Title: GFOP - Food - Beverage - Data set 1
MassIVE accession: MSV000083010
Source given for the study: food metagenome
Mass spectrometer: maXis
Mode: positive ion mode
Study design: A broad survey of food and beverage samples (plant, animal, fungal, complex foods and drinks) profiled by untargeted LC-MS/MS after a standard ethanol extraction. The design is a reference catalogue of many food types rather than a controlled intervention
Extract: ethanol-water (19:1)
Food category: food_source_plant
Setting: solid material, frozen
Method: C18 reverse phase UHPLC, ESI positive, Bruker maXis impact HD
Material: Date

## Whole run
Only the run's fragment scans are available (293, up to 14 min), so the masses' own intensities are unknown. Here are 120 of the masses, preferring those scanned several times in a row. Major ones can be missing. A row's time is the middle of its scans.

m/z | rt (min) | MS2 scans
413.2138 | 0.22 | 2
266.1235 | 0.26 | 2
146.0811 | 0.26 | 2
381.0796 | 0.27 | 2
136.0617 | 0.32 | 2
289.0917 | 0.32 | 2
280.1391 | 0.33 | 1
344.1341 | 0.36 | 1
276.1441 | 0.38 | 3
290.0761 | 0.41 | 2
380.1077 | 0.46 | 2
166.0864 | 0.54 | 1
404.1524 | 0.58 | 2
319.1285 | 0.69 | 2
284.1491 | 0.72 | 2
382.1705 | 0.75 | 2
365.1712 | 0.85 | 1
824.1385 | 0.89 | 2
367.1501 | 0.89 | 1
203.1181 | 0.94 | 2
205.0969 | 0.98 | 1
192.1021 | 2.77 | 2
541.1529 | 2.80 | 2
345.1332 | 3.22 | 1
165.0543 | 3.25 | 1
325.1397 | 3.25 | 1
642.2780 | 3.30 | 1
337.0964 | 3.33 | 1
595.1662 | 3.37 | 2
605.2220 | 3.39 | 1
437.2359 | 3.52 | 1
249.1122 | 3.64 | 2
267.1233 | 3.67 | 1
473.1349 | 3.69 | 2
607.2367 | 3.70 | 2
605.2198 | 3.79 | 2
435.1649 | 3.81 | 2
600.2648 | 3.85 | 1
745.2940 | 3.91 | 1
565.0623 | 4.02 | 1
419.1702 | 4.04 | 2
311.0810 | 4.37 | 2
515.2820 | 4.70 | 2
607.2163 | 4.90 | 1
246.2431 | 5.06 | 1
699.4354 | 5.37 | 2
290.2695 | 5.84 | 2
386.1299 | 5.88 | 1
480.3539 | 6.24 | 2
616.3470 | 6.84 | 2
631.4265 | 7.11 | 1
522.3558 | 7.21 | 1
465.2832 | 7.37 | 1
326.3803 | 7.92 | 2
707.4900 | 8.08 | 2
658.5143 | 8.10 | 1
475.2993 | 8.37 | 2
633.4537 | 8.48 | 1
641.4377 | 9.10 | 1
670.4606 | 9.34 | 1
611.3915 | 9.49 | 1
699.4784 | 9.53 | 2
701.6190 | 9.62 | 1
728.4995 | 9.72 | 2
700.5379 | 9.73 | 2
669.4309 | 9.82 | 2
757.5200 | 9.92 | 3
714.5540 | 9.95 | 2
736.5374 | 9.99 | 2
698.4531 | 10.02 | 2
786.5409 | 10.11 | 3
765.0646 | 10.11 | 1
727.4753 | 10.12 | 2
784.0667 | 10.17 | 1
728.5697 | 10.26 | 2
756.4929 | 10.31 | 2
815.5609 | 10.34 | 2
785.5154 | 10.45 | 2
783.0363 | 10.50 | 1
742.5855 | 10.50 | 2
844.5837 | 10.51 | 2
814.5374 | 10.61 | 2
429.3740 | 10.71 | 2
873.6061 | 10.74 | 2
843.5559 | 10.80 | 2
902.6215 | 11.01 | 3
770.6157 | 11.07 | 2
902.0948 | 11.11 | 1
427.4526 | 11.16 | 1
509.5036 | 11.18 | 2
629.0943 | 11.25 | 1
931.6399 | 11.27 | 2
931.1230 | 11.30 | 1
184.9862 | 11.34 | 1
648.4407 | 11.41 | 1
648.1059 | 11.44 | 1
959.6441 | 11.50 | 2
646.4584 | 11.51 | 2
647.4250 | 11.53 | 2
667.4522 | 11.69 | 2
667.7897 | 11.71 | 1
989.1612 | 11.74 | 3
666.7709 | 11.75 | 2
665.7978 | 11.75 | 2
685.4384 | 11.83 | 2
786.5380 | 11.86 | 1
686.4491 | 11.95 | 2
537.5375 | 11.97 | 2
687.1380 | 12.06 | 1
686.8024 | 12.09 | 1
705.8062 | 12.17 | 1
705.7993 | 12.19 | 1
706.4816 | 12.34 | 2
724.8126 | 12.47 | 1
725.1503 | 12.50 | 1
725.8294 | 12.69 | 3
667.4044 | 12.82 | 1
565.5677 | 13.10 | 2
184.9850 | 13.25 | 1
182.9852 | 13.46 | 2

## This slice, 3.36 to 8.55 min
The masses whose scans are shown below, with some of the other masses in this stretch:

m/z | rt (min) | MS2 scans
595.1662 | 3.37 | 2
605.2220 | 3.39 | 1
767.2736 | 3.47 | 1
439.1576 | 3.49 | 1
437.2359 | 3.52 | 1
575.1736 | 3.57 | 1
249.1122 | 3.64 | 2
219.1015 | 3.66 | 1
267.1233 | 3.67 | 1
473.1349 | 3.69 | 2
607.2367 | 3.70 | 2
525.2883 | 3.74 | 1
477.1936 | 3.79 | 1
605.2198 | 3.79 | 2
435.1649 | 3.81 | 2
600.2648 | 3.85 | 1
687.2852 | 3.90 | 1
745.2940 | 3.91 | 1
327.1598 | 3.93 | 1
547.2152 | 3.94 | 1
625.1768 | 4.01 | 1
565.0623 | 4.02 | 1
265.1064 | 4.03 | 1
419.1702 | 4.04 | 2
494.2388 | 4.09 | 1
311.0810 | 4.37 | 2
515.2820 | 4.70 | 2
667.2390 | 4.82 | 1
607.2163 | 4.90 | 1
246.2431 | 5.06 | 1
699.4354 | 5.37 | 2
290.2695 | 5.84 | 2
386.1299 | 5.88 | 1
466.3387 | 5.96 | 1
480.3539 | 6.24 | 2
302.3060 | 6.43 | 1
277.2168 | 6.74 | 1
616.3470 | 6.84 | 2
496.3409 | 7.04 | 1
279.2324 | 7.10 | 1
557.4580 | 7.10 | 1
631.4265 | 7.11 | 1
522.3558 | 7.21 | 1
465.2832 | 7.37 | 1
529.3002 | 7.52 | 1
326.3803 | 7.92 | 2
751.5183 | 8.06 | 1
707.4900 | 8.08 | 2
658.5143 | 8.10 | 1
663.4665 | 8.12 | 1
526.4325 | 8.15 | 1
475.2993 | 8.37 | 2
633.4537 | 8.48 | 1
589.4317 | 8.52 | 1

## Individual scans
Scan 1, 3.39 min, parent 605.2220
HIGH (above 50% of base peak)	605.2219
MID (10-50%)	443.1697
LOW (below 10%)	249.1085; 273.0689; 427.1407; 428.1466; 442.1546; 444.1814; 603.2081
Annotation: Ion C28H38NaO13+, likely [M+Na]+ of C28H38O13; structure open.
Annotated peaks: 249.1085 C12H18NaO4+ | 427.1407 C14H28NaO13+ loss of C14H10 | 428.1466 C21H25NaO8+• | 605.2219 C28H38NaO13+ (precursor)
Possible structures for C28H38O13 [M+Na]+ (probability): 0.17 COc1cc(C2c3cc(OC)c(OC4OC(CO)C(O)C(O)C4O)c(OC)c3CC(CO)C2CO)cc(OC)c1O | 0.05 5,5'-Dimethoxylariciresinol 4-O-glucoside, COc1cc(CC2COC(c3cc(OC)c(OC4OC(CO)C(O)C(O)C4O)c(OC)c3)C2CO)cc(OC)c1O | 0.78 not listed

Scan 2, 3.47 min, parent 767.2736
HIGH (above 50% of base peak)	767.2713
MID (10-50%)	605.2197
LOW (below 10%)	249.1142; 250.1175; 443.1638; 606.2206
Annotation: Mass differences fit C6H10O5 to 605.2197, C12H20O10 to 443.1638.

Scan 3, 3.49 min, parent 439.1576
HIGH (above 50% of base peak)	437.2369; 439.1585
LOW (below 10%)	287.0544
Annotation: The ion is C19H28NaO10+. This ion alone may not settle the call. Some main peaks are unassigned, so the spectrum may be mixed.

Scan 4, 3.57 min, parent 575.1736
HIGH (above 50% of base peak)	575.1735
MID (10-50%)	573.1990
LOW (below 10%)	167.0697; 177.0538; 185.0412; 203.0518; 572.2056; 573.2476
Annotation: Ion formula probably C26H32NaO13+.

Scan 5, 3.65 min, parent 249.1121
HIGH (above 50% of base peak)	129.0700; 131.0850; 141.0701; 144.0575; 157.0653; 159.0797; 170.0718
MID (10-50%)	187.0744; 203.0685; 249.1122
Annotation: The ion is C14H17O4+.
Annotated peaks: 129.0700 C10H9+ loss of C4H8O4 | 131.0850 C10H11+ loss of C4H6O4 | 141.0701 C11H9+ loss of C3H8O4 | 144.0575 C10H8O+• | 157.0653 C11H9O+ loss of C3H8O3 | 159.0797 C11H11O+ loss of C3H6O3 | 170.0718 C12H10O+• | 187.0744 C12H11O2+ loss of C2H6O2 | 249.1122 C14H17O4+ (precursor)

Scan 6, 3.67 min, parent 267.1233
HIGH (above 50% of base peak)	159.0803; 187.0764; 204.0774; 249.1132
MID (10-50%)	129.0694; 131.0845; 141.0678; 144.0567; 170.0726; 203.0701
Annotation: Ion C14H19O5+, likely [M+H]+ of C14H18O5; structure open.
Annotated peaks: 129.0694 C10H9+ loss of C4H10O5 | 131.0845 C10H11+ loss of C4H8O5 | 144.0567 C10H8O+• | 159.0803 C11H11O+ loss of C3H8O4 | 170.0726 C12H10O+• | 187.0764 C12H11O2+ | 203.0701 C12H11O3+ | 204.0774 C12H12O3+• | 249.1132 C14H17O4+ loss of H2O

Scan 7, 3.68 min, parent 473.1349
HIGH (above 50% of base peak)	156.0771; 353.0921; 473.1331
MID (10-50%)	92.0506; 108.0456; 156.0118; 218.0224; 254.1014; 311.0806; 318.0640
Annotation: Ion C18H25N4O9S+, likely [M+H]+ of C18H24N4O9S; structure open. Class: Benzene and substituted derivatives.
Annotated peaks: 92.0506 C6H6N+ | 156.0118 C6H6NO2S+ | 156.0771 C6H10N3O2+ | 311.0806 C12H15N4O4S+ loss of C6H10O5 | 318.0640 C12H16NO7S+ loss of C6H9N3O2 | 473.1331 C18H25N4O9S+ (precursor)
Possible structures for C18H24N4O9S [M+H]+ (probability): 0.18 COc1cc(NS(=O)(=O)c2ccc(NC3OC(CO)C(O)C(O)C3O)cc2)nc(OC)n1 (in silico) | 0.82 not listed

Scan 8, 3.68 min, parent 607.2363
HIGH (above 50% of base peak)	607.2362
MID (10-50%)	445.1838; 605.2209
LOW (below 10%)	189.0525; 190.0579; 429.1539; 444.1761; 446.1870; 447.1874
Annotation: [M+Na]+ of C28H40O13; a weak lead is COc1cc(CC(CO)C(CO)Cc2cc(OC)c(OC3OC(CO)C(O)C(O)C3O)c(OC)c2)cc(OC)c1O or something close to it. Class: Lignan glycosides.
Annotated peaks: 189.0525 C9H10NaO3+ | 444.1761 C22H29NaO8+• | 445.1838 C22H30NaO8+ loss of C6H10O5 | 607.2362 C28H40NaO13+ (precursor)
Possible structures for C28H40O13 [M+Na]+ (probability): 0.41 COc1cc(CC(CO)C(CO)Cc2cc(OC)c(OC3OC(CO)C(O)C(O)C3O)c(OC)c2)cc(OC)c1O | 0.18 COc1cc(CC(CO)C(COC2OC(CO)C(O)C(O)C2O)Cc2cc(OC)c(O)c(OC)c2)cc(OC)c1O | 0.03 COCC(Cc1cc(OC)c(O)c(OC)c1)C(COC1OC(CO)C(O)C(O)C1O)Cc1cc(O)c(O)c(OC)c1 | 0.38 not listed

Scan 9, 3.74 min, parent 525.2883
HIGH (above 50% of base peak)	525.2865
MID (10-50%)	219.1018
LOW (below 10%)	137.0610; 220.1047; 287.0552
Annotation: The ion is C22H46NaO12+. This ion alone may not settle the call.

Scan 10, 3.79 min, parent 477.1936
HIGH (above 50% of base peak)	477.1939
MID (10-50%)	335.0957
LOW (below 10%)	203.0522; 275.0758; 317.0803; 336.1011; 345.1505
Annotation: Ion C19H34NaO12+, likely [M+Na]+ of C19H34O12; structure open.
Annotated peaks: 203.0522 C6H12NaO6+ | 275.0758 C11H15O8+ | 345.1505 C14H26NaO8+ loss of C5H8O4 | 477.1939 C19H34NaO12+ (precursor)

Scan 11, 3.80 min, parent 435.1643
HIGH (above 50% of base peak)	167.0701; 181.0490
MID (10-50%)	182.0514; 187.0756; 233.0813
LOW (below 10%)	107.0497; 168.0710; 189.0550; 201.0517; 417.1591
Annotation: [M+H]+ of C22H26O9; a weak lead is Ciwujiatone, COc1cc(C(=O)C2COC(c3cc(OC)c(O)c(OC)c3)C2CO)cc(OC)c1O or something close to it. Class: Furanoid lignans.
Annotated peaks: 107.0497 C7H7O+ | 167.0701 C9H11O3+ | 181.0490 C9H9O4+ | 187.0756 C12H11O2+ | 189.0550 C11H9O3+ | 233.0813 C13H13O4+
Possible structures for C22H26O9 [M+H]+ (probability): 0.26 Ciwujiatone, COc1cc(C(=O)C2COC(c3cc(OC)c(O)c(OC)c3)C2CO)cc(OC)c1O | 0.03 COc1cc(C2OCC3C2COC3(O)c2cc(OC)c(O)c(OC)c2)cc(OC)c1O (in silico) | 0.71 not listed

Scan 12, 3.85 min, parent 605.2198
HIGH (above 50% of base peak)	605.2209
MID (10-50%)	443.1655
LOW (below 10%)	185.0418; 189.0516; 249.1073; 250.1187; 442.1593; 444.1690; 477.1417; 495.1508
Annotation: [M+Na]+ of C28H38O13; a weak lead is Tortoside B (Manglieside E), COc1cc(C2OCC(Cc3cc(OC)c(OC4OC(CO)C(O)C(O)C4O)c(OC)c3)C2CO)cc(OC)c1O or something close to it.
Annotated peaks: 185.0418 C6H10NaO5+ | 189.0516 C9H10NaO3+ | 442.1593 C22H27NaO8+• | 443.1655 C22H28NaO8+ loss of C6H10O5 | 477.1417 C23H25O11+ | 605.2209 C28H38NaO13+ (precursor)
Possible structures for C28H38O13 [M+Na]+ (probability): 0.18 Tortoside B (Manglieside E), COc1cc(C2OCC(Cc3cc(OC)c(OC4OC(CO)C(O)C(O)C4O)c(OC)c3)C2CO)cc(OC)c1O | 0.15 5,5'-Dimethoxylariciresinol 4-O-glucoside, COc1cc(CC2COC(c3cc(OC)c(OC4OC(CO)C(O)C(O)C4O)c(OC)c3)C2CO)cc(OC)c1O | 0.07 COc1cc(C2CC(CO)C(Cc3cc(OC)c(OC4OC(CO)C(O)C(O)C4O)c(OC)c3)O2)cc(OC)c1O | 0.60 not listed

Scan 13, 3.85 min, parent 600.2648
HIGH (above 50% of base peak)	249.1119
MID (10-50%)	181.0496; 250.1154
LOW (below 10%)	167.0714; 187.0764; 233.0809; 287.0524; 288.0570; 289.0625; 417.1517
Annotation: Appears at about the same time as scan 12, and the two masses fit one molecule, C28H38O13, as [M+Na]+ there and [M+NH4]+ here. Without that clue: Level 3: C28H38O13 | [M+NH4]+ | Lyoniresinol 9'-glucoside or isomer | COc1cc(C2c3c(cc(OC)c(O)c3OC)CC(CO)C2COC2OC(CO)C(O)C(O)C2O)cc(OC)c1O Could also be COc1cc(C2c3cc(OC)c(OC4OC(CO)C(O)C(O)C4O)c(OC)c3CC(CO)C2CO)cc(OC)c1O. Belongs to Lignans, neolignans and related compounds > Lignan glycosides.
Annotated peaks: 167.0714 C9H11O3+ | 187.0764 C12H11O2+ | 249.1119 C14H17O4+

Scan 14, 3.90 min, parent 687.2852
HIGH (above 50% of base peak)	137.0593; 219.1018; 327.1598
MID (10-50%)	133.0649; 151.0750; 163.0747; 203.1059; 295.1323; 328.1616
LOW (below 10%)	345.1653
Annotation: C32H46O16, [M+H]+: Secoisolariciresinol diglucoside or an isomer (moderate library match). COc1cc(CC(COC2OC(CO)C(O)C(O)C2O)C(COC2OC(CO)C(O)C(O)C2O)Cc2ccc(O)c(OC)c2)ccc1O. Compound class: Lignans, neolignans and related compounds > Lignan glycosides.
Annotated peaks: 133.0649 C9H9O+ | 137.0593 C8H9O2+ | 151.0750 C9H11O2+ | 163.0747 C10H11O2+ | 203.1059 C13H15O2+ | 295.1323 C19H19O3+ | 327.1598 C20H23O4+ | 345.1653 C27H21+

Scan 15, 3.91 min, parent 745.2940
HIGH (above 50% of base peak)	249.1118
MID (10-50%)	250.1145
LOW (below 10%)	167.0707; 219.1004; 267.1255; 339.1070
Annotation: Ion formula probably C34H49O18+. Class: Lignan glycosides.
Annotated peaks: 167.0707 C9H11O3+ | 219.1004 C13H15O3+ | 249.1118 C14H17O4+ | 339.1070 C16H19O8+

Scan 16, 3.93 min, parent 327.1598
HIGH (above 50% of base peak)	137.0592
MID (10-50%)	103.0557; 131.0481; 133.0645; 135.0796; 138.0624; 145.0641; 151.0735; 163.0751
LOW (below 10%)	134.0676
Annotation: The ion is C20H23O4+.
Annotated peaks: 131.0481 C9H7O+ loss of C11H16O3 | 133.0645 C9H9O+ loss of C11H14O3 | 135.0796 C9H11O+ loss of C11H12O3 | 137.0592 C8H9O2+ loss of C12H14O2 | 145.0641 C10H9O+ loss of C10H14O3 | 163.0751 C10H11O2+ loss of C10H12O2

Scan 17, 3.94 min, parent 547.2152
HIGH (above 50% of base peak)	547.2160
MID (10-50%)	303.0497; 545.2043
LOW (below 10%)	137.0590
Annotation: Ion formula probably C26H36NaO11+. A better scan would help confirm this.
Annotated peaks: 137.0590 C8H9O2+ | 547.2160 C26H36NaO11+ (precursor)

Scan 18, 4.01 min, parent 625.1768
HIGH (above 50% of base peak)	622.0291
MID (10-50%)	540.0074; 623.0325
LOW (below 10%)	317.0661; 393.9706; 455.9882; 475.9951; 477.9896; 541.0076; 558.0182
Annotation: The ion is C28H33O16+. Some main peaks are unassigned, so the spectrum may be mixed.

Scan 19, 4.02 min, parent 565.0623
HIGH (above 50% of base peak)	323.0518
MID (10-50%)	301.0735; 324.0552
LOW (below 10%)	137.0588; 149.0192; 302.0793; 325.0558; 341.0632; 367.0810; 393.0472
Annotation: Ion formula probably C22H22NaO14S+.

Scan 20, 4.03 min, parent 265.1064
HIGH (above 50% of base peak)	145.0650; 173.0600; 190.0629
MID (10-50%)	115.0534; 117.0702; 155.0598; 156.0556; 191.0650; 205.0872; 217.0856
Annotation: The ion is C14H17O5+.
Annotated peaks: 115.0534 C9H7+ loss of C5H10O5 | 117.0702 C9H9+ loss of C5H8O5 | 145.0650 C10H9O+ loss of C4H8O4 | 173.0600 C11H9O2+ loss of C3H8O3 | 190.0629 C11H10O3+• | 205.0872 C12H13O3+ loss of C2H4O2 | 217.0856 C13H13O3+ loss of CH4O2
Possible structures (probability): 0.06 COC(=O)C=CC=Cc1cc(OC)c(O)c(OC)c1 as [M+H]+ | 0.05 COc1cc(C2OCC3C(O)OCC23)cc(OC)c1O as [M+H-H2O]+ | 0.89 not listed

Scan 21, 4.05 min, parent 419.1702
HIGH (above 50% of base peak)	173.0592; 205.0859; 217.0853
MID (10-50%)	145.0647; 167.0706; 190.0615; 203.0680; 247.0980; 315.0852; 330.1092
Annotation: C22H26O8, [M+H]+: syringaresinol or an isomer (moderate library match). COc1cc(C2OCC3C(c4cc(OC)c(O)c(OC)c4)OCC23)cc(OC)c1O. Compound class: Furanoid lignans.
Annotated peaks: 145.0647 C10H9O+ | 167.0706 C9H11O3+ | 173.0592 C11H9O2+ | 190.0615 C11H10O3+• | 205.0859 C12H13O3+ | 217.0853 C13H13O3+ | 315.0852 C17H15O6+ loss of C5H12O2 | 330.1092 C18H18O6+•

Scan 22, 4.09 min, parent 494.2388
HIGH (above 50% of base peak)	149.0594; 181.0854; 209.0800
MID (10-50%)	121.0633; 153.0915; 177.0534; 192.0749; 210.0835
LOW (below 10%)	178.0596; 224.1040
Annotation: Ion C25H36NO9+, likely [M+NH4]+ of C25H32O9; structure open.
Annotated peaks: 149.0594 C9H9O2+ | 153.0915 C9H13O2+ | 177.0534 C10H9O3+ | 181.0854 C10H13O3+ | 209.0800 C11H13O4+
Possible structures for C25H32O9 [M+NH4]+ (probability): 0.12 COc1cc(C(OC(C)=O)C(C)Oc2c(OC)cc(C=CCO)cc2OC)cc(OC)c1OC | 0.88 not listed

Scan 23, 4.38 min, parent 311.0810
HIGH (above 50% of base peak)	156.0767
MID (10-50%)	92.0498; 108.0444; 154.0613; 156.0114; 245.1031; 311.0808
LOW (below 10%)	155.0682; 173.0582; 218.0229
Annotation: Likely Sulfadimethoxine, COc1cc(NS(=O)(=O)c2ccc(N)cc2)nc(OC)n1 (C12H14N4O4S, [M+H]+).
Annotated peaks: 92.0498 C6H6N+ (*c1ccc(N)cc1) | 108.0444 C6H6NO+ | 154.0613 C6H8N3O2+ (*Nc1cc(OC)nc(OC)n1) | 156.0114 C6H6NO2S+ (*S(=O)(=O)c1ccc(N)cc1) | 156.0767 C6H10N3O2+ (*Nc1cc(OC)nc(OC)n1) | 218.0229 C6H8N3O4S+ (*S(=O)(=O)Nc1cc(OC)nc(OC)n1) | 245.1031 C12H13N4O2+ loss of H2O2S | 311.0808 C12H15N4O4S+ (precursor)
Possible structures for C12H14N4O4S [M+H]+ (probability): 0.79 Sulfadimethoxine, COc1cc(NS(=O)(=O)c2ccc(N)cc2)nc(OC)n1 | 0.09 sulphamoprine, COc1cc(OC)nc(NS(=O)(=O)c2ccc(N)cc2)n1 | 0.05 Sulfadoxine, COc1ncnc(NS(=O)(=O)c2ccc(N)cc2)c1OC | 0.07 not listed

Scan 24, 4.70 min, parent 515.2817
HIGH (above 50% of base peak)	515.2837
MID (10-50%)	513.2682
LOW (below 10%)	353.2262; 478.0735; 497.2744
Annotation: Ion formula probably C24H44NaO10+. A better scan would help confirm this.

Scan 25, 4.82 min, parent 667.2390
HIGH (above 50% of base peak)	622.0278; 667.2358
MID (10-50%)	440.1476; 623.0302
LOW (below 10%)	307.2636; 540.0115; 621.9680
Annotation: Ion formula probably C30H44KO14+. This ion alone may not settle the call.

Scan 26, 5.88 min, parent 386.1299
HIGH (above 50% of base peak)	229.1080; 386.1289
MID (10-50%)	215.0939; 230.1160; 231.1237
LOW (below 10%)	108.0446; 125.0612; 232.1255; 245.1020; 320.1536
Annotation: Ion C18H20N5O3S+, likely [M+H]+ of C18H19N5O3S; structure open.
Annotated peaks: 108.0446 C6H6NO+ | 229.1080 C12H13N4O+ loss of C6H7NO2S | 231.1237 C12H15N4O+ loss of C6H5NO2S | 245.1020 C12H13N4O2+ loss of C6H7NOS | 386.1289 C18H20N5O3S+ (precursor)
Possible structures for C18H19N5O3S [M+H]+ (probability): 0.11 Nc1ccc(S(=O)(=O)Nc2nc3ccccc3nc2N2CCOCC2)cc1 | 0.89 not listed

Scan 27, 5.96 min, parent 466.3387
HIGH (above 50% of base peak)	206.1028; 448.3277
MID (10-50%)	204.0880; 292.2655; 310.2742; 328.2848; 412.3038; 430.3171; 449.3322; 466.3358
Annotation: Mass differences fit H2O to 448.3277, 2 H2O to 430.3171.

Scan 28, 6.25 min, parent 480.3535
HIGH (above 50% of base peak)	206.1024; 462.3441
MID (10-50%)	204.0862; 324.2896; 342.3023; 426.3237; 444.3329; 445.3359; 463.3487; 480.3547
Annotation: Ion C24H50NO8+, likely [M+H]+ of C24H49NO8; structure open.
Annotated peaks: 204.0862 C8H14NO5+ | 206.1024 C8H16NO5+ | 342.3023 C20H40NO3+ loss of C4H10O5 | 426.3237 C24H44NO5+ loss of 3 H2O | 444.3329 C24H46NO6+ loss of 2 H2O | 462.3441 C24H48NO7+ loss of H2O | 480.3547 C24H50NO8+ (precursor)

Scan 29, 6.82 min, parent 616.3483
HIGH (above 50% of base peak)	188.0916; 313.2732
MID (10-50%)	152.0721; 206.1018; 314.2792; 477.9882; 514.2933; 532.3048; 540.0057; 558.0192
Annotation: Ion C27H55NO12P+, likely [M+H]+ of C27H54NO12P; structure open. Class: Glycerophospholipids.
Annotated peaks: 188.0916 C8H14NO4+ | 206.1018 C8H16NO5+ | 313.2732 C19H37O3+ | 514.2933 C26H45NO7P+ | 532.3048 C26H47NO8P+
Possible structures for C27H54NO12P [M+H]+ (probability): 0.41 CCCCCCCCCCCCCCCC(=O)OCC(O)COP(=O)(O)OCCNCC1(O)OCC(O)C(O)C1O | 0.13 CCCCCCCCCCCCCCCC(=O)OC(CO)COP(=O)(O)OCCNCC1(O)OCC(O)C(O)C1O | 0.46 not listed

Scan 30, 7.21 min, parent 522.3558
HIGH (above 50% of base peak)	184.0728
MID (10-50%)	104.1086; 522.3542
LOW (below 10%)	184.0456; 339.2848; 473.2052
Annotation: The ion is C26H53NO7P+. Class: Glycerophospholipids.
Annotated peaks: 184.0728 C5H15NO4P+ | 522.3542 C26H53NO7P+ (precursor)

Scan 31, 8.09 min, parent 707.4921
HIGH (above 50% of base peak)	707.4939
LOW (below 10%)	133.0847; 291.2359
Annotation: Ion formula probably C35H72NaO12+. This ion alone may not settle the call.

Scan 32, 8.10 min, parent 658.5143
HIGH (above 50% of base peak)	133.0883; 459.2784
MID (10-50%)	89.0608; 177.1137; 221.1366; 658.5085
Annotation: Ion formula probably C33H72NO11+.
Annotated peaks: 89.0608 C4H9O2+ | 177.1137 C11H15NO+• | 459.2784 C20H43O11+ loss of C13H29N | 658.5085 C33H72NO11+ (precursor)

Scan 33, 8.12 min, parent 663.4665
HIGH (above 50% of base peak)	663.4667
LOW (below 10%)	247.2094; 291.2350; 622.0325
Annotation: Ion formula probably C33H68NaO11+. This ion alone may not settle the call.

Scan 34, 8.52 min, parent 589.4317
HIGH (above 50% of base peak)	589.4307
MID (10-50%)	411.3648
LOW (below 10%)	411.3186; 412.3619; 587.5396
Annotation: Ion formula probably C30H62NaO9+. This ion alone may not settle the call.

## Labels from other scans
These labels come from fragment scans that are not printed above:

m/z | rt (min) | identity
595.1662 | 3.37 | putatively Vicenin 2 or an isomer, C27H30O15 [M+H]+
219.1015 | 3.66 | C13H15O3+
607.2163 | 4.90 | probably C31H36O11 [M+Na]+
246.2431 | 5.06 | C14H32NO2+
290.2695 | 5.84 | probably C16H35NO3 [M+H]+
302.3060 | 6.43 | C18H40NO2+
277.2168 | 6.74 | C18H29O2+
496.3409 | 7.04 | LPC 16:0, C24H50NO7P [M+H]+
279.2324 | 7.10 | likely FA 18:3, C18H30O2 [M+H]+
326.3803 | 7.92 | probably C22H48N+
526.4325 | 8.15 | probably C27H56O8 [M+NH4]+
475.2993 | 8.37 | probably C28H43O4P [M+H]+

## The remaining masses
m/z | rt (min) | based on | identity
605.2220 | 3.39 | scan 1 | probably C28H38O13 [M+Na]+
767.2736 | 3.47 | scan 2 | unknown
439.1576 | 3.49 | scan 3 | probably C19H28NaO10+ (the spectrum may be mixed)
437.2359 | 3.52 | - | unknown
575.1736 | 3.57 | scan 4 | tentatively C26H32NaO13+
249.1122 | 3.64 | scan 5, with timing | probably [M+H-H2O]+ of the molecule that gives 267.1233 (C14H18O5)
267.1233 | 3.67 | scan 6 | probably C14H18O5 [M+H]+
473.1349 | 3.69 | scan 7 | probably C18H24N4O9S [M+H]+
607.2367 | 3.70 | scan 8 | tentatively COc1cc(CC(CO)C(CO)Cc2cc(OC)c(OC3OC(CO)C(O)C(O)C3O)c(OC)c2)cc(OC)c1O or an isomer, C28H40O13 [M+Na]+
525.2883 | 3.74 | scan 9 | probably C22H46NaO12+
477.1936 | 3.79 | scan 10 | probably C19H34O12 [M+Na]+
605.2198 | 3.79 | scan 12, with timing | tentatively Tortoside B (Manglieside E) or an isomer, C28H38O13 [M+Na]+, though it may just be [M+Na]+ of the molecule that gives 600.2648 (tentatively Lyoniresinol 9'-glucoside or an isomer)
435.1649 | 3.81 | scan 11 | tentatively Ciwujiatone or an isomer, C22H26O9 [M+H]+
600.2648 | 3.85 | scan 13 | tentatively Lyoniresinol 9'-glucoside or an isomer, C28H38O13 [M+NH4]+
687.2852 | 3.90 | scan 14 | tentatively Secoisolariciresinol diglucoside or an isomer, C32H46O16 [M+H]+
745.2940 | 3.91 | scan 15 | tentatively C34H49O18+
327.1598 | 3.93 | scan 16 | C20H23O4+
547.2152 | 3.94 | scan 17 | tentatively C26H36NaO11+
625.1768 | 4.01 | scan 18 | probably C28H33O16+ (the spectrum may be mixed)
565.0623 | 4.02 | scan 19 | tentatively C22H22NaO14S+
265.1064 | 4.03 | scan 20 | C14H17O5+
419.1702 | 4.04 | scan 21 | tentatively syringaresinol or an isomer, C22H26O8 [M+H]+
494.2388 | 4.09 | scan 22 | probably C25H32O9 [M+NH4]+
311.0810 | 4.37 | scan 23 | likely Sulfadimethoxine, C12H14N4O4S [M+H]+, often an added standard
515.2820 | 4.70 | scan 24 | tentatively C24H44NaO10+
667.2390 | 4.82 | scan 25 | tentatively C30H44KO14+
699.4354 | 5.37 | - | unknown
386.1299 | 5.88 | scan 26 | probably C18H19N5O3S [M+H]+
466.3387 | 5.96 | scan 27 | unknown
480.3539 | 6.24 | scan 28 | probably C24H49NO8 [M+H]+
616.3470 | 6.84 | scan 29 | probably C27H54NO12P [M+H]+
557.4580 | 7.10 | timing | probably [2M+H]+ of the molecule that gives 279.2324 (likely FA 18:3)
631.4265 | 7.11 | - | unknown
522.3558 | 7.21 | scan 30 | C26H53NO7P+
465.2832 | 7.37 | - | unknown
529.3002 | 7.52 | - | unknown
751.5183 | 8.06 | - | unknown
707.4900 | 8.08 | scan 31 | tentatively C35H72NaO12+
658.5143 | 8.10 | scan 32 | tentatively C33H72NO11+
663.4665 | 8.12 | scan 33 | tentatively C33H68NaO11+
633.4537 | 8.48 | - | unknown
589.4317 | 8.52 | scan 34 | tentatively C30H62NaO9+

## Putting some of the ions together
- At 3.67 min, 2 masses probably come from one molecule, C14H18O5: 267.1233 [M+H]+ and 249.1122 [M+H-H2O]+.
- At 7.10 min, 2 masses probably come from one molecule, likely FA 18:3 (C18H30O2): 279.2324 [M+H]+ and 557.4580 [2M+H]+.